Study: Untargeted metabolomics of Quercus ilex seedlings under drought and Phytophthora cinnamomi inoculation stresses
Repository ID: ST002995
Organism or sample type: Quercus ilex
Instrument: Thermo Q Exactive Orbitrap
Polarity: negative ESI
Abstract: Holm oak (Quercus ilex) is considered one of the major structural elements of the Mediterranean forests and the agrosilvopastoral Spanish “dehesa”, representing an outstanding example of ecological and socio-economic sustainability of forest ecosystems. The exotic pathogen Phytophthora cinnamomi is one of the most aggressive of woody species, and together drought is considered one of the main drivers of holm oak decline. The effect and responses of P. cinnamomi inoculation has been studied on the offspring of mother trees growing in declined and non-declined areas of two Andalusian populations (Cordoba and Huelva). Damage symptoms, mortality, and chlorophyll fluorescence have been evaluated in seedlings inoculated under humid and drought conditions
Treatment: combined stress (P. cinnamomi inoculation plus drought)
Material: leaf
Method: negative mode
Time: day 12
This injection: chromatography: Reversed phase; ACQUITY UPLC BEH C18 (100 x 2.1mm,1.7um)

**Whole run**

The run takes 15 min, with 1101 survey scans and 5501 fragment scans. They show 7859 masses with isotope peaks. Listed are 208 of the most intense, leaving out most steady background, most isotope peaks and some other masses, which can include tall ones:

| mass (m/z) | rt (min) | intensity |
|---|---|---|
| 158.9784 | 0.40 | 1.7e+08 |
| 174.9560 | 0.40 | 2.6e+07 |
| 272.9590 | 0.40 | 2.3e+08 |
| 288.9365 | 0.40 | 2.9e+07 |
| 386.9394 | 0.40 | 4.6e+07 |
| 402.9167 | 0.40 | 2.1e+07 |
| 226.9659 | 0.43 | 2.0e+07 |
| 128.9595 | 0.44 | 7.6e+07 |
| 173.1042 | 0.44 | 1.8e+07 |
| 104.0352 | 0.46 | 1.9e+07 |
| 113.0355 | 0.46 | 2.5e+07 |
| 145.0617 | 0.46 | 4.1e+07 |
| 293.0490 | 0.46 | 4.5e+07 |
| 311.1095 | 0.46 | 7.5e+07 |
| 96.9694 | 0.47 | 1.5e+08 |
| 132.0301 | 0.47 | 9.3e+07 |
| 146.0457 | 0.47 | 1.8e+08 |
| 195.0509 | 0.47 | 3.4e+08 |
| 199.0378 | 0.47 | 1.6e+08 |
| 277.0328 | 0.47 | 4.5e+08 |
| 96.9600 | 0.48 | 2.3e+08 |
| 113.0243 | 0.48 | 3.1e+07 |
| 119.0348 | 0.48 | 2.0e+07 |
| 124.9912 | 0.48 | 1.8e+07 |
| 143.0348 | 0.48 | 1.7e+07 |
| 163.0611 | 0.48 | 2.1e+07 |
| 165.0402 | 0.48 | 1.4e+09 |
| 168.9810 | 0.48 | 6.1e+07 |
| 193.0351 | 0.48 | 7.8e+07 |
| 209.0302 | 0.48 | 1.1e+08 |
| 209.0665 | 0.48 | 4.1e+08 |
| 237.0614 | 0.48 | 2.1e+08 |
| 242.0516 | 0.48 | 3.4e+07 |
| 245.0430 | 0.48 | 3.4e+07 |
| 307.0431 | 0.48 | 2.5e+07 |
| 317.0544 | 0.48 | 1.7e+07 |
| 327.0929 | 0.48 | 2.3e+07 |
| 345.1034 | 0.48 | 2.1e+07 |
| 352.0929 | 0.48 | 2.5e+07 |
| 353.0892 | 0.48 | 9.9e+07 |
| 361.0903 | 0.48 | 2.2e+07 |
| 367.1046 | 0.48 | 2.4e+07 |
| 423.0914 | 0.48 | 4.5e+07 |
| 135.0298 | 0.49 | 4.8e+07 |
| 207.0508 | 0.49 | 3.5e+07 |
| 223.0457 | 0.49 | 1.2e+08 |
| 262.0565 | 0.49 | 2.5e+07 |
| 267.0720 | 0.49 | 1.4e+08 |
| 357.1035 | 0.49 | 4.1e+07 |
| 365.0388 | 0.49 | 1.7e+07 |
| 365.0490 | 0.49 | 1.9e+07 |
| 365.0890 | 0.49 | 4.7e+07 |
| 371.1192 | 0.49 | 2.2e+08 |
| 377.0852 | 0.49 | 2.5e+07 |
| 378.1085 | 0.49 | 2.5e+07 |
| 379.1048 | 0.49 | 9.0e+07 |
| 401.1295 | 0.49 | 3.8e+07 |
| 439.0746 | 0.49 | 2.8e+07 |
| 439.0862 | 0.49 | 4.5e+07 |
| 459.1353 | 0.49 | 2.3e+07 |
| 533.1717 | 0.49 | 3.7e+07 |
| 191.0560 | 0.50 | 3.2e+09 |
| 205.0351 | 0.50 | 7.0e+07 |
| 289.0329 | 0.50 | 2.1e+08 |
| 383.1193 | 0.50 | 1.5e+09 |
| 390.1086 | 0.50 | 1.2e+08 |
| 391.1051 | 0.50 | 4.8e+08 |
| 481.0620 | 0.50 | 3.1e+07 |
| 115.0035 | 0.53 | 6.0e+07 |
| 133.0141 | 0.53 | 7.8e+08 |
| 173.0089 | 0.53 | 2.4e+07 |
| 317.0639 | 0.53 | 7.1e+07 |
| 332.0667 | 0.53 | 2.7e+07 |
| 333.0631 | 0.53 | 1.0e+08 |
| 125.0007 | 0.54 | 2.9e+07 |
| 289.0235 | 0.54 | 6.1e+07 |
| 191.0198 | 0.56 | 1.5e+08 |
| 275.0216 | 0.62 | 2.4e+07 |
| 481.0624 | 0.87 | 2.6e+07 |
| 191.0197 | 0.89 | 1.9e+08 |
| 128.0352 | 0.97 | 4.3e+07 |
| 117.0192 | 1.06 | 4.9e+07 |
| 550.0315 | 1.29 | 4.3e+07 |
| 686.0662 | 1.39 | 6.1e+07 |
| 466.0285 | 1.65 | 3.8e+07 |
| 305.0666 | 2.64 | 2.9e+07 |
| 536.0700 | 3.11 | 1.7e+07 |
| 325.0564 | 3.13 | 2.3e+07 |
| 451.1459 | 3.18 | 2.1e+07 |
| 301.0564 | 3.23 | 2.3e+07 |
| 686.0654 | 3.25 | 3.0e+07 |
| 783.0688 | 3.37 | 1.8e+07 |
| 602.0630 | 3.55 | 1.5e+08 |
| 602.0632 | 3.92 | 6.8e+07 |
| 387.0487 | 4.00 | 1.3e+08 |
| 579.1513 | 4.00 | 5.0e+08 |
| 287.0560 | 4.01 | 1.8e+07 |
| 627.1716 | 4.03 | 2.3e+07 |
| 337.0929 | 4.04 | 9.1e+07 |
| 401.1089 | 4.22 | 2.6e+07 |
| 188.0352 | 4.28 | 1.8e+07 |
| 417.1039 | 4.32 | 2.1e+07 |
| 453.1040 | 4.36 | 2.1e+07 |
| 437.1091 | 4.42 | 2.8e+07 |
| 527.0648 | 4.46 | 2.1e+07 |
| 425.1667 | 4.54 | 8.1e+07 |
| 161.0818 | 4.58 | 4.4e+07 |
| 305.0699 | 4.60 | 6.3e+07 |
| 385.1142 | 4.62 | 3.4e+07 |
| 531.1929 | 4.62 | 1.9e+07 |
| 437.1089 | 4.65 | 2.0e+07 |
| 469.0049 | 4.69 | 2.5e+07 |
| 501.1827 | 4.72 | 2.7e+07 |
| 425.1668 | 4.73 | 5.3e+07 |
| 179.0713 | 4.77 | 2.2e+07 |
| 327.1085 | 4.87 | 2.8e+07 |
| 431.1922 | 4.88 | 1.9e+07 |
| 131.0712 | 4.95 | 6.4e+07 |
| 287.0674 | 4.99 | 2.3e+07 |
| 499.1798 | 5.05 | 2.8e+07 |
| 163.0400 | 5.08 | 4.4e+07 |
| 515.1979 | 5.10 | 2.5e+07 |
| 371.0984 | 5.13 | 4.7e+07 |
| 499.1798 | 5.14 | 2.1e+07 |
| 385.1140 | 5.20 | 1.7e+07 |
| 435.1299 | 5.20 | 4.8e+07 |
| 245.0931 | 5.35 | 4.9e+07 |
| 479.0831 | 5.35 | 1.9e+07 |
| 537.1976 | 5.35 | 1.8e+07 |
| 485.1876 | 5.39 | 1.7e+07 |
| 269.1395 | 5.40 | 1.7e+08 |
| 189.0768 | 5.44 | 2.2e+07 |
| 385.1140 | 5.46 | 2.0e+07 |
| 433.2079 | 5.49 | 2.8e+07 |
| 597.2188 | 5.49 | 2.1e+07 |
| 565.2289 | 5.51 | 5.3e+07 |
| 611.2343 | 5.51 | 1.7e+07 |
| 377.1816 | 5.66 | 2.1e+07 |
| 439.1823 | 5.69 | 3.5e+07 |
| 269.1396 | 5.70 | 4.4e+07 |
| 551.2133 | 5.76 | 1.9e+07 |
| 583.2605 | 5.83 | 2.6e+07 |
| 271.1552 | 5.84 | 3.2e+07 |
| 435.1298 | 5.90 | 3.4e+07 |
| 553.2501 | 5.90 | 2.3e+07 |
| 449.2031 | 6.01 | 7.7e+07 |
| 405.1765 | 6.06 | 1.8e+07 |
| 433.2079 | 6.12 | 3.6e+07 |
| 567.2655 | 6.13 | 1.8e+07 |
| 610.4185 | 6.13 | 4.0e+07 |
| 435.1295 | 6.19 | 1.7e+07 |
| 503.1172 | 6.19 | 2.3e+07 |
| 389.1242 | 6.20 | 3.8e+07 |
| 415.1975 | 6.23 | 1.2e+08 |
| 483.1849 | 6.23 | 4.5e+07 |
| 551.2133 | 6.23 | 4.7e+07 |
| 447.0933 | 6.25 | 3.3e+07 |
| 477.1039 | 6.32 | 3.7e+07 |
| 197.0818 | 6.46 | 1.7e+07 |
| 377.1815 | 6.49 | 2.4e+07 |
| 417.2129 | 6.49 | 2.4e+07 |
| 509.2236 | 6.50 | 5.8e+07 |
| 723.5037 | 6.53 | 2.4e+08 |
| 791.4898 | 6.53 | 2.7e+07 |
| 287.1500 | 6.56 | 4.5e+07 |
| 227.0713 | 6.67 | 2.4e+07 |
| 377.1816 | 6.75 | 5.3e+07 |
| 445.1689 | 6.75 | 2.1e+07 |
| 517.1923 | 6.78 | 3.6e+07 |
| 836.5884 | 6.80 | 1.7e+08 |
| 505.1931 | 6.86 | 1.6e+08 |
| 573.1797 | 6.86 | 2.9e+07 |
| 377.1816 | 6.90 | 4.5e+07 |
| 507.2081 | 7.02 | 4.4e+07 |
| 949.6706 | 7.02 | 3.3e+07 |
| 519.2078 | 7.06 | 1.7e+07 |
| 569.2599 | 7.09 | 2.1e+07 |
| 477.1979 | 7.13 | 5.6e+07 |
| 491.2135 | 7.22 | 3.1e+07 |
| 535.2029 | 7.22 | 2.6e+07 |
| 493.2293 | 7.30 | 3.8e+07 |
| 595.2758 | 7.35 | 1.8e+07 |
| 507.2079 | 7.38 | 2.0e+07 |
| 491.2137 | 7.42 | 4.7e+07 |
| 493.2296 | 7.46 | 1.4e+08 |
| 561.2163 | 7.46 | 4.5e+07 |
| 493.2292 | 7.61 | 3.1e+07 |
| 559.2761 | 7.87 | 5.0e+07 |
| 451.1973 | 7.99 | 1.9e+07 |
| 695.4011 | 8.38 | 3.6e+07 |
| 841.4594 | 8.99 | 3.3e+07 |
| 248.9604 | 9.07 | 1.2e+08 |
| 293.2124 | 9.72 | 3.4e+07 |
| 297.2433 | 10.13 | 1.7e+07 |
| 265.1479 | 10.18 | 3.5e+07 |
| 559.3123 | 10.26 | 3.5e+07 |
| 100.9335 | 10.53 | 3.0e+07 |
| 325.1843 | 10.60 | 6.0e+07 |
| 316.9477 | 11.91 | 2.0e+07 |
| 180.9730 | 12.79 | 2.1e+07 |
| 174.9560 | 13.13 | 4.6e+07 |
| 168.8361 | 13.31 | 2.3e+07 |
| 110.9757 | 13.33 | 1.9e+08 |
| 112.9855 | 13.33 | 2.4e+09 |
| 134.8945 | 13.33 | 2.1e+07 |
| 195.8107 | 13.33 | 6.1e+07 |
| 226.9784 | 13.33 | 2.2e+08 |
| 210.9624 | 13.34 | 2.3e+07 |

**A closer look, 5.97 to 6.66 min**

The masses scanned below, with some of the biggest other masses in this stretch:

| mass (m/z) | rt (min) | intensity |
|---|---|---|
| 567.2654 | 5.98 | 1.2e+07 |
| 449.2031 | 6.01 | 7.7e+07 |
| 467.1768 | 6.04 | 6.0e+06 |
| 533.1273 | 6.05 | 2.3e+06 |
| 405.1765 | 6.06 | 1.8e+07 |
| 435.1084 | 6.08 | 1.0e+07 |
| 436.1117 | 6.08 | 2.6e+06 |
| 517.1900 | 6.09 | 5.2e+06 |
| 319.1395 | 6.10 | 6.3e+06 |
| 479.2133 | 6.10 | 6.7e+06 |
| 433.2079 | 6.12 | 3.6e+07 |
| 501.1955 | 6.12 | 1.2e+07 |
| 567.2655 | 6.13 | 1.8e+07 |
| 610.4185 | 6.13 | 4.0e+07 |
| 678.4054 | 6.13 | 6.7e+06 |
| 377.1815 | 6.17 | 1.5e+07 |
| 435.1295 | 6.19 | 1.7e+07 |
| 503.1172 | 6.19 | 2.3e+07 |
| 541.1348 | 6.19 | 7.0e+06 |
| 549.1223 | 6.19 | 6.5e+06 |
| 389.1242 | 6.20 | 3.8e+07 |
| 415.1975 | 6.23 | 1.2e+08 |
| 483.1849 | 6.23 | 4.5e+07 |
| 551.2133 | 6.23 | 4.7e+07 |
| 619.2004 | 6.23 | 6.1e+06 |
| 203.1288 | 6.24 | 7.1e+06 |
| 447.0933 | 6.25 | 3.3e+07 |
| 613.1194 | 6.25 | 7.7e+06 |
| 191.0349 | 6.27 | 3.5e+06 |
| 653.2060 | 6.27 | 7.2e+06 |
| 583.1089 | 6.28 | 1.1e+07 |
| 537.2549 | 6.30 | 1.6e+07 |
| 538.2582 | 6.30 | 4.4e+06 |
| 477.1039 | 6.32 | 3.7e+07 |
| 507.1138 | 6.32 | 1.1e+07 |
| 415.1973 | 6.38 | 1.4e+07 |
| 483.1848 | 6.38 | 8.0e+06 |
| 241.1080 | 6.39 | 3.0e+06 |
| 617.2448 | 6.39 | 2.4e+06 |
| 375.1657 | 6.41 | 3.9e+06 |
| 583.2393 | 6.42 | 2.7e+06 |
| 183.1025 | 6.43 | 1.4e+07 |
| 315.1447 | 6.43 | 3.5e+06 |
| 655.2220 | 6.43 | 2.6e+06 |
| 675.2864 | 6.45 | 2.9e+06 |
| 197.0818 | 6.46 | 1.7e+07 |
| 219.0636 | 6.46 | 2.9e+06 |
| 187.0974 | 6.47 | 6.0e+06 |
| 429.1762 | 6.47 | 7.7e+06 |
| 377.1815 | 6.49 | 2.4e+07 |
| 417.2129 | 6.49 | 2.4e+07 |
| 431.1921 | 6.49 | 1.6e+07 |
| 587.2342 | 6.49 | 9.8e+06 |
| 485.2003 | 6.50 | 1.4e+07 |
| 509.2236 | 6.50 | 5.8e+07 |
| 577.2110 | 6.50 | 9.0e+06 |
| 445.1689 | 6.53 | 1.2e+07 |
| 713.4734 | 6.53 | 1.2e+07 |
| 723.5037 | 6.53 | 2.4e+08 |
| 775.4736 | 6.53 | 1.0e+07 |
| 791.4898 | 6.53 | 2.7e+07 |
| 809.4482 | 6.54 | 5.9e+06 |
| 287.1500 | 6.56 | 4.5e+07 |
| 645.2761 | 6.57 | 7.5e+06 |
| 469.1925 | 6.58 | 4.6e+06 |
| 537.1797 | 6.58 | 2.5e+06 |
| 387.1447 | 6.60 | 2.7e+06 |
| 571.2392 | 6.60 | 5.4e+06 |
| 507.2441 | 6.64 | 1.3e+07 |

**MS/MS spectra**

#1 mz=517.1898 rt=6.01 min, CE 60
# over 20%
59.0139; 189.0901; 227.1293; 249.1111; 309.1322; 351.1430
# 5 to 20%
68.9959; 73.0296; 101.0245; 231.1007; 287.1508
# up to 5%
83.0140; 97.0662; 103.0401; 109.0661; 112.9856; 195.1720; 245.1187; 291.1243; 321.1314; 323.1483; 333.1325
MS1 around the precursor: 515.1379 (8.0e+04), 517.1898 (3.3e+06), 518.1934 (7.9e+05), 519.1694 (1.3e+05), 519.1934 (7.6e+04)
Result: Ion C21H34NaO13-, likely [M-H+HCOONa]- of C20H34O11; structure open. This ion alone may not settle the call.

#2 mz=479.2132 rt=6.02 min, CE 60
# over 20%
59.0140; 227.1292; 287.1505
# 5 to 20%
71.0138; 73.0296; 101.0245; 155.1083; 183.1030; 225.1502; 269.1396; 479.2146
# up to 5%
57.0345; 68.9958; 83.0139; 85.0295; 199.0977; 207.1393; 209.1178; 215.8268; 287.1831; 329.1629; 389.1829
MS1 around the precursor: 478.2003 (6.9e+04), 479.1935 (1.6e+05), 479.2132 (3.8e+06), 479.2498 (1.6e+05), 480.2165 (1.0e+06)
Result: The ion is C21H35O12-.

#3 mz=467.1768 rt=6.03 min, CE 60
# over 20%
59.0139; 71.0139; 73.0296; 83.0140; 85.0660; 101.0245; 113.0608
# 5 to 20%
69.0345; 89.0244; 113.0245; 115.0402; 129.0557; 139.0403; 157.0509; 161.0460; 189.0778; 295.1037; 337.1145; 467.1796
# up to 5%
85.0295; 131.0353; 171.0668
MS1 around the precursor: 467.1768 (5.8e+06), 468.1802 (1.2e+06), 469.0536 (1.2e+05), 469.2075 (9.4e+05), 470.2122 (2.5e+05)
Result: Assigned ions: 101.0245 C4H5O3-, 85.0660 C5H9O-, 83.0140 C4H3O2-, 73.0296 C3H5O2-, 71.0139 C3H3O2-, 59.0139 C2H3O2-. The ion is C19H31O13-.

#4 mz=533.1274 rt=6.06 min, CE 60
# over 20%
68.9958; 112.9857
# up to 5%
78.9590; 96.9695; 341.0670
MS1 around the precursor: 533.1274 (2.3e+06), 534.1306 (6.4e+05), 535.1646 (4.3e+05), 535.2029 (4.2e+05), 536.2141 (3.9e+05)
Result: Ion C23H24F3O11-, likely [M+CF3COO]- of C21H24O9; structure open. Class: Organooxygen compounds. This ion alone may not settle the call.

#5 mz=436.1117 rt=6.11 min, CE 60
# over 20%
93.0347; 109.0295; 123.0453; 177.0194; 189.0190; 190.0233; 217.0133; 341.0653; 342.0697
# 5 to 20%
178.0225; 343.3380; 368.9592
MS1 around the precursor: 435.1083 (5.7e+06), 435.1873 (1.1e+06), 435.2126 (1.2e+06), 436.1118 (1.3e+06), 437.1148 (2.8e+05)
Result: The ion is C24H19O8-. The selected precursor is its M+1 isotope peak.

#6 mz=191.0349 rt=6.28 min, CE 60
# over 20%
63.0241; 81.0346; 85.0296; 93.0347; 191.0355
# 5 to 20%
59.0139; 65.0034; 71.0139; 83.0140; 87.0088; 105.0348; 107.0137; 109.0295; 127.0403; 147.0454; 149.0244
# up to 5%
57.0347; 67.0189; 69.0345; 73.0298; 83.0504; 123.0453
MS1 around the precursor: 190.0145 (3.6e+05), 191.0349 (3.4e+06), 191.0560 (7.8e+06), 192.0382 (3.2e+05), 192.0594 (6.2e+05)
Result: The ion is C10H7O4-. May be an in-source fragment. The spectrum may be mixed.

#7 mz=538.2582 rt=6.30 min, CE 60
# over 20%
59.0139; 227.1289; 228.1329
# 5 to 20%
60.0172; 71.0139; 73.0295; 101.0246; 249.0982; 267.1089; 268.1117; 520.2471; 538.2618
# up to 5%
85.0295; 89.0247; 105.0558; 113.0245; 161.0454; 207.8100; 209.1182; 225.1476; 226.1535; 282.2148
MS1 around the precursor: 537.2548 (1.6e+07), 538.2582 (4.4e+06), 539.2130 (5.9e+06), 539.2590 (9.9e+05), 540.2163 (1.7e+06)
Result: Ion C24H41O13-, likely [M-H]- of C24H42O13; structure open. The selected precursor is its M+1 isotope peak.

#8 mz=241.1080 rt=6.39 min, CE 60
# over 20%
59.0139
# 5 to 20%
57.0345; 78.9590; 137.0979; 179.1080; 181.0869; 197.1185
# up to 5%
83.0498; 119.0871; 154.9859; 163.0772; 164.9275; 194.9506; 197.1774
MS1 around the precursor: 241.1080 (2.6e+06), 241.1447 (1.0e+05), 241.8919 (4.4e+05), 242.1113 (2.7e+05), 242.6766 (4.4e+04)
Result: The ion is C12H17O5-.

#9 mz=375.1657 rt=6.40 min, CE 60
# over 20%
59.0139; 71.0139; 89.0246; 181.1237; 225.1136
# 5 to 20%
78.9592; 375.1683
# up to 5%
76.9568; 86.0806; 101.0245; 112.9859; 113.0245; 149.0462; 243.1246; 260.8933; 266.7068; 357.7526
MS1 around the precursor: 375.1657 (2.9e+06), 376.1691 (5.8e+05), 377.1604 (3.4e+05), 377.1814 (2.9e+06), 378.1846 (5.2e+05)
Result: Assigned product ions: 225.1136 C12H17O4-, 181.1237 C11H17O2-, 71.0139 C3H3O2-, 59.0139 C2H3O2-. Ion C17H27O9-, likely [M-H]- of C17H28O9; structure open.

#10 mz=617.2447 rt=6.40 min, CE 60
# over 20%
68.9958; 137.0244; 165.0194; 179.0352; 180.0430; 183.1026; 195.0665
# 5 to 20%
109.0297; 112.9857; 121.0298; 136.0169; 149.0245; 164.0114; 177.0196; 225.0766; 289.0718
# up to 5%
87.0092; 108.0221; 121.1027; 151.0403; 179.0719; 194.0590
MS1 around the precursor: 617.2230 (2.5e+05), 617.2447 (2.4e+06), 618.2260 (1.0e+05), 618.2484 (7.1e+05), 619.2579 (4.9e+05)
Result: Fragments: 225.0766 C11H13O5-, 195.0665 C10H11O4-, 183.1026 C10H15O3-, 179.0352 C9H7O4-, 165.0194 C8H5O4-, 137.0244 C7H5O3-. The ion is C28H41O15-.

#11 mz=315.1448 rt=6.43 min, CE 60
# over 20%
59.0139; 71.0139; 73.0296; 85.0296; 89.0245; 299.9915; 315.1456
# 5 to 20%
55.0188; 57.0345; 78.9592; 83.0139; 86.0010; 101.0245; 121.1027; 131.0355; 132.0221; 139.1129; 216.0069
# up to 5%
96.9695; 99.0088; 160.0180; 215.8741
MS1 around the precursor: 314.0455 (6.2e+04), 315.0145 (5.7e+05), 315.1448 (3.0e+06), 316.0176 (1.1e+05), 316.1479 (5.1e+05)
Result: The ion is C15H23O7-.

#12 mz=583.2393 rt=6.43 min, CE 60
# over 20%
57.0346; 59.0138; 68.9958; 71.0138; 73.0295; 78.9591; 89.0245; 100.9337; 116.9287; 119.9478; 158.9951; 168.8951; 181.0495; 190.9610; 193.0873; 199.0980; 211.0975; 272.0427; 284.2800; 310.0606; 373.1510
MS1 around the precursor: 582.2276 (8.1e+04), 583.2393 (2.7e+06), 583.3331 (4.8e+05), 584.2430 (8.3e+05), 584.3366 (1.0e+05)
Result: Best ion formula, uncertain: C28H39O13-.

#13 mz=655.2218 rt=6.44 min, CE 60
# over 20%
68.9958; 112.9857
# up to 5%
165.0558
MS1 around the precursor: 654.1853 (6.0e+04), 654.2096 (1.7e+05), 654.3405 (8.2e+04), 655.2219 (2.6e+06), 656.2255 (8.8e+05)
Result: Ion C28H38F3O14-, likely [M+CF3COO]- of C26H38O12; structure open. This ion alone may not settle the call.

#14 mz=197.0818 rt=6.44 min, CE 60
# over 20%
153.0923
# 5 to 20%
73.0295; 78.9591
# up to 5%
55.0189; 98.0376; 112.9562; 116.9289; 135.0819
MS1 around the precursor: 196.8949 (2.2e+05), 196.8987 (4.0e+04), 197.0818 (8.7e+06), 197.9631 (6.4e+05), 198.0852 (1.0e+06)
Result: Ion C10H13O4-, likely [M-H]- of C10H14O4; structure open.

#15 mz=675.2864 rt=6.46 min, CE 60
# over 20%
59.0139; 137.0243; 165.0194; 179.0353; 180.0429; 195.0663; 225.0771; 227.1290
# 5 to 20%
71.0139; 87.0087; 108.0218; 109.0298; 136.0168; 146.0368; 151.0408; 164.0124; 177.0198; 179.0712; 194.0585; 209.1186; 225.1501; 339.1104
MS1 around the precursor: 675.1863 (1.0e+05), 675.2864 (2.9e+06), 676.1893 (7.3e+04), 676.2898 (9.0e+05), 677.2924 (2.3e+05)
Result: Assigned product ions: 227.1290 C12H19O4-, 195.0663 C10H11O4-, 165.0194 C8H5O4-, 59.0139 C2H3O2-. Best formula C31H48O16 as [M-H]-; not identified further.

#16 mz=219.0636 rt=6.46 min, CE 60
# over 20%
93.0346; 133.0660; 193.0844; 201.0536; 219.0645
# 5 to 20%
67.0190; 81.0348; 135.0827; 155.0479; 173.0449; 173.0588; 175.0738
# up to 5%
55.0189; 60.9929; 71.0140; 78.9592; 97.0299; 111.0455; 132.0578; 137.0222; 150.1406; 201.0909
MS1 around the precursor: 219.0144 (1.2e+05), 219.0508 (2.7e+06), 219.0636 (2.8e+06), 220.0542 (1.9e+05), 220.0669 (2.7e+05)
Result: Appears at about the same time as scan 14, and the two masses fit one molecule, C10H14O4, as [M-H]- there and [M+Na-2H]- here. The ion is then C10H12NaO4-.

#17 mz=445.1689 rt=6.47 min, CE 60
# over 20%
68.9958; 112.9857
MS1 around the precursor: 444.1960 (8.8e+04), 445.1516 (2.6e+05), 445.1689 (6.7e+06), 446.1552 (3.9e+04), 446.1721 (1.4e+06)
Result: The ion is C18H30NaO11-. This ion alone may not settle the call.

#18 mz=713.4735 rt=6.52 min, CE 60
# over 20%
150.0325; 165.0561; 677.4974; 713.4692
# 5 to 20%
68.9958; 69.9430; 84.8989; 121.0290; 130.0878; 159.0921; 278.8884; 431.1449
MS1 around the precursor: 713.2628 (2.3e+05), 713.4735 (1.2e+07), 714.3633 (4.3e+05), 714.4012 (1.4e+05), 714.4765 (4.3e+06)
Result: Losses from the precursor: HCl to 677.4974. Small ions: 130.0878 C6H12NO2-. No confident formula. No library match.

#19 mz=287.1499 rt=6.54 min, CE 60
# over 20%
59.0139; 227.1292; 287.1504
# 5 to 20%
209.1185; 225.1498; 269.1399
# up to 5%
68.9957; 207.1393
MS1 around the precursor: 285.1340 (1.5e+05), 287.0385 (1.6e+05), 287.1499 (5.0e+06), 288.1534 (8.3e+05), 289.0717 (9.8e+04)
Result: The ion is C14H23O6-.

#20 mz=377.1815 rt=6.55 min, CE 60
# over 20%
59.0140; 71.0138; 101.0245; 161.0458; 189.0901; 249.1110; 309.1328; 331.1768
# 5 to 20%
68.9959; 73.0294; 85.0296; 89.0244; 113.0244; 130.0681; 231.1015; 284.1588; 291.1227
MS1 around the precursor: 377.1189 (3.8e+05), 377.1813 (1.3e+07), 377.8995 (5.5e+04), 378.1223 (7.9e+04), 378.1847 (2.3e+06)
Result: The ion is C17H29O9-. Class: Prenol lipids.

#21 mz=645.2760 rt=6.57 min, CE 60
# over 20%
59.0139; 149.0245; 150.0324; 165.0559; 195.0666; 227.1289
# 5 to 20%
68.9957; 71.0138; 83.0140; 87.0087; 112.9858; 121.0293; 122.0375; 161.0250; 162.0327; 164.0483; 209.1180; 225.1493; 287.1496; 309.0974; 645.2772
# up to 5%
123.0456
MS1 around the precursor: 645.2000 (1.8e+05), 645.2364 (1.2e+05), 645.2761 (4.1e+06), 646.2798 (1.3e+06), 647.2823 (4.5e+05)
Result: Peaks explained: 227.1289 C12H19O4-, 195.0666 C10H11O4-, 165.0559 C9H9O3-, 149.0245 C8H5O3-, 121.0293 C7H5O2-, 59.0139 C2H3O2-. Ion C30H45O15-, likely [M-H]- of C30H46O15; structure open.

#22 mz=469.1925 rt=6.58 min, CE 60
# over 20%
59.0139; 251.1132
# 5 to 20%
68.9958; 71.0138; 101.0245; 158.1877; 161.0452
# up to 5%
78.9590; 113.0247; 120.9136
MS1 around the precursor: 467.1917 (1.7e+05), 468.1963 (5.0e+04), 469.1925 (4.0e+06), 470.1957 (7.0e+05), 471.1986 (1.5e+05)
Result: The ion is C19H33O13-. Class: Fatty Acyls.

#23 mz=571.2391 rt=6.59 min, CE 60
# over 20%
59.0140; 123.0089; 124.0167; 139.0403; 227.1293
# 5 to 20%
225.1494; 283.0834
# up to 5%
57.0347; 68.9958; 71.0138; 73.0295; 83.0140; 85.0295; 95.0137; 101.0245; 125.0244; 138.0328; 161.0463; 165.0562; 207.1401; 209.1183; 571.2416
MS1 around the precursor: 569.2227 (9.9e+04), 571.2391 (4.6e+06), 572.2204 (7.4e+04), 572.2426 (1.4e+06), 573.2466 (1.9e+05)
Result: The ion is C27H39O13-.

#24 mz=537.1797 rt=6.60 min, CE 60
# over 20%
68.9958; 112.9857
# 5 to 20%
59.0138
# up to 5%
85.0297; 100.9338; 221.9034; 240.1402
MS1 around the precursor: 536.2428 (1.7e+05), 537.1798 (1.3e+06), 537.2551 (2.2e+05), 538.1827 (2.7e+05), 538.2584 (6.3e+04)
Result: Best ion formula, uncertain: C20H34NaO15-. This ion alone may not settle the call.

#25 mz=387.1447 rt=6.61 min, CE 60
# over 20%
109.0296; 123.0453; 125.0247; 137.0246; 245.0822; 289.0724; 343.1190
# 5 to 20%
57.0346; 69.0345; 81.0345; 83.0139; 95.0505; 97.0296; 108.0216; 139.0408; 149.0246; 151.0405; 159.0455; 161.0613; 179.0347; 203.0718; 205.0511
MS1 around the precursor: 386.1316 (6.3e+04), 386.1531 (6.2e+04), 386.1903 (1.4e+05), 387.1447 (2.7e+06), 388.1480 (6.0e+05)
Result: Fragment formulas: 289.0724 C15H13O6-, 245.0822 C14H13O4-, 123.0453 C7H7O2-, 109.0296 C6H5O2-. Ion C21H23O7-, likely [M-H]- of C21H24O7; structure open. Class: Flavonoids.

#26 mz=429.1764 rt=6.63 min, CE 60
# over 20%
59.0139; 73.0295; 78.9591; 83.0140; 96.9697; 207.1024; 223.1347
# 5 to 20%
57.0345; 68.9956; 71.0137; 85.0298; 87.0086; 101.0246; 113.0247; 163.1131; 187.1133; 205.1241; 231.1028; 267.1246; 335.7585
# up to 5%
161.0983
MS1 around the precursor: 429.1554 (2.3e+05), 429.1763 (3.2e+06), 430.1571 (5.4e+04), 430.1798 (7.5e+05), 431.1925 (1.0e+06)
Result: Losses from the precursor: C6H10O5 to 267.1246. Fragments: 223.1347 C13H19O3-, 207.1024 C12H15O3-, 83.0140 C4H3O2-, 73.0295 C3H5O2-, 59.0139 C2H3O2-, 57.0345 C3H5O-. Ion C20H29O10-, likely [M-H]- of C20H30O10; structure open.

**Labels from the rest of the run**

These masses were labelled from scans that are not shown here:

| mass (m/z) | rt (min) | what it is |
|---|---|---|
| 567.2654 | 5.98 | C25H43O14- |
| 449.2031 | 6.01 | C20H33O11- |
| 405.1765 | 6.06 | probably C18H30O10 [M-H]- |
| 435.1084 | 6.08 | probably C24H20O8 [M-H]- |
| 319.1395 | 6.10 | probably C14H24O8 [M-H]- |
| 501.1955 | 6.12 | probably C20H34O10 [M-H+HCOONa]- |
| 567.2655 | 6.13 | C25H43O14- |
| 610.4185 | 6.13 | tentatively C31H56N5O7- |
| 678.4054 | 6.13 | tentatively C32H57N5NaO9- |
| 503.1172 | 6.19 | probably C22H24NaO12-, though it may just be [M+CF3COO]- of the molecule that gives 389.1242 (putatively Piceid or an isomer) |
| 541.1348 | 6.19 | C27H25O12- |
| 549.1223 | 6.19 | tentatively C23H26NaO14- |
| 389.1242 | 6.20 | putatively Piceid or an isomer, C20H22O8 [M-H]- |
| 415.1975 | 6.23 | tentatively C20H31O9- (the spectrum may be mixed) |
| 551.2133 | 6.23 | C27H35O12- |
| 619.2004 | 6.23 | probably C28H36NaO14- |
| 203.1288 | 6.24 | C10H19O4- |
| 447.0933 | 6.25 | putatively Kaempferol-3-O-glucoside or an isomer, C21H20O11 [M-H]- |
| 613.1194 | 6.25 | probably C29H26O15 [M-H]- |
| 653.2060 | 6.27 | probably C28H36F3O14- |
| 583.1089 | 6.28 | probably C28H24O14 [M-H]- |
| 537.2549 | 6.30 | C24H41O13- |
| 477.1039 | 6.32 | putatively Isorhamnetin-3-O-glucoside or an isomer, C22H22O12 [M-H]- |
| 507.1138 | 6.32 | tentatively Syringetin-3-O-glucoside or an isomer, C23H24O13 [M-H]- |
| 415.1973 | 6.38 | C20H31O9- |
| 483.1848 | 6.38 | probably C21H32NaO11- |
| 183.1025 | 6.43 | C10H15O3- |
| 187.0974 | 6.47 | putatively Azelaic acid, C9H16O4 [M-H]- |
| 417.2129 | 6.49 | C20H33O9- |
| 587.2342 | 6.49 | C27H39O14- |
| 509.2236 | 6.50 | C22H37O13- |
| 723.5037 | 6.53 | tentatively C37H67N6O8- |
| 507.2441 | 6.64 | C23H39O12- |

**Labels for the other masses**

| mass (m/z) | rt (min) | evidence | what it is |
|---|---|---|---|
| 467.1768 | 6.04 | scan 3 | C19H31O13- |
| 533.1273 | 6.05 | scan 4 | probably C21H24O9 [M+CF3COO]- |
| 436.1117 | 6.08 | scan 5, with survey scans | probably an isotope peak of 435.1084 |
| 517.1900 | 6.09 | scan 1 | probably C20H34O11 [M-H+HCOONa]- |
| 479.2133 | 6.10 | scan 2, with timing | probably [M+HCOO]- of the molecule that gives 501.1955 (C20H34O10) |
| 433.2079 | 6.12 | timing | probably [M-H]- of the molecule that gives 501.1955 (C20H34O10) |
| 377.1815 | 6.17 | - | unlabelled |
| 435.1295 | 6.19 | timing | probably [M+HCOO]- of the molecule that gives 389.1242 (putatively Piceid or an isomer) |
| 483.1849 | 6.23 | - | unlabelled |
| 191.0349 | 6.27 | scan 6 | C10H7O4- (the spectrum may be mixed) |
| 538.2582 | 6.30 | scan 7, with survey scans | probably an isotope peak of 537.2549 |
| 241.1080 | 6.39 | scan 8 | C12H17O5- |
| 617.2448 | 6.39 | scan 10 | C28H41O15- |
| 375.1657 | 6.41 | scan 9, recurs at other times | probably C17H28O9 [M-H]- (perhaps background, or a peak's tail) |
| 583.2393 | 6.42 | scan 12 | tentatively C28H39O13- |
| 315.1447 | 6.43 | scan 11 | C15H23O7- |
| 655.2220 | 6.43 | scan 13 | probably C26H38O12 [M+CF3COO]- |
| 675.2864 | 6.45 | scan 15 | probably C31H48O16 [M-H]- |
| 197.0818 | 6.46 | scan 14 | probably C10H14O4 [M-H]- |
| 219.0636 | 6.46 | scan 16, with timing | probably [M+Na-2H]- of the molecule that gives 197.0818 (C10H14O4) |
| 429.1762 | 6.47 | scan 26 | probably C20H30O10 [M-H]- |
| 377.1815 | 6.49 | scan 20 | C17H29O9- |
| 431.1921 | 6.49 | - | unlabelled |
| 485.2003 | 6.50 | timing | probably [M+Na-2H]- of the molecule that gives 509.2236 (C21H36O11) |
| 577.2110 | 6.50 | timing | probably [M+HCOO+HCOONa]- of the molecule that gives 509.2236 (C21H36O11) |
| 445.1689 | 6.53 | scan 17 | probably C18H30NaO11- |
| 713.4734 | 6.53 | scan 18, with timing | probably [M+Cl]- of the molecule that gives 723.5037 (tentatively C36H66N6O6) |
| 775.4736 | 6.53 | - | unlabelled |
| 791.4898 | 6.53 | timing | probably [M+HCOO+HCOONa]- of the molecule that gives 723.5037 (tentatively C36H66N6O6) |
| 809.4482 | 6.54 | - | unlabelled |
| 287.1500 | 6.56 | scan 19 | C14H23O6- |
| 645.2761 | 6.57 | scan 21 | probably C30H46O15 [M-H]- |
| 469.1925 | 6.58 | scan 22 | C19H33O13- |
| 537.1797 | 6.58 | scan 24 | tentatively C20H34NaO15- |
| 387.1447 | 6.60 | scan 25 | probably C21H24O7 [M-H]- |
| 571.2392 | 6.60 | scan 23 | C27H39O13- |

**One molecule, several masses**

- At 6.12 min, 3 masses probably come from one molecule, C20H34O10: 501.1955 [M-H+HCOONa]-, 433.2079 [M-H]- and 479.2133 [M+HCOO]-.
- At 6.20 min, 2 masses probably come from one molecule, putatively Piceid or an isomer (C20H22O8): 389.1242 [M-H]- and 435.1295 [M+HCOO]-.
- At 6.46 min, 2 masses probably come from one molecule, C10H14O4: 197.0818 [M-H]- and 219.0636 [M+Na-2H]-.
- At 6.50 min, 3 masses probably come from one molecule, C21H36O11: 509.2236 [M+HCOO]-, 485.2003 [M+Na-2H]- and 577.2110 [M+HCOO+HCOONa]-.
- At 6.53 min, 3 masses probably come from one molecule, C36H66N6O6: 723.5037 [M+HCOO]-, 713.4734 [M+Cl]- and 791.4898 [M+HCOO+HCOONa]-.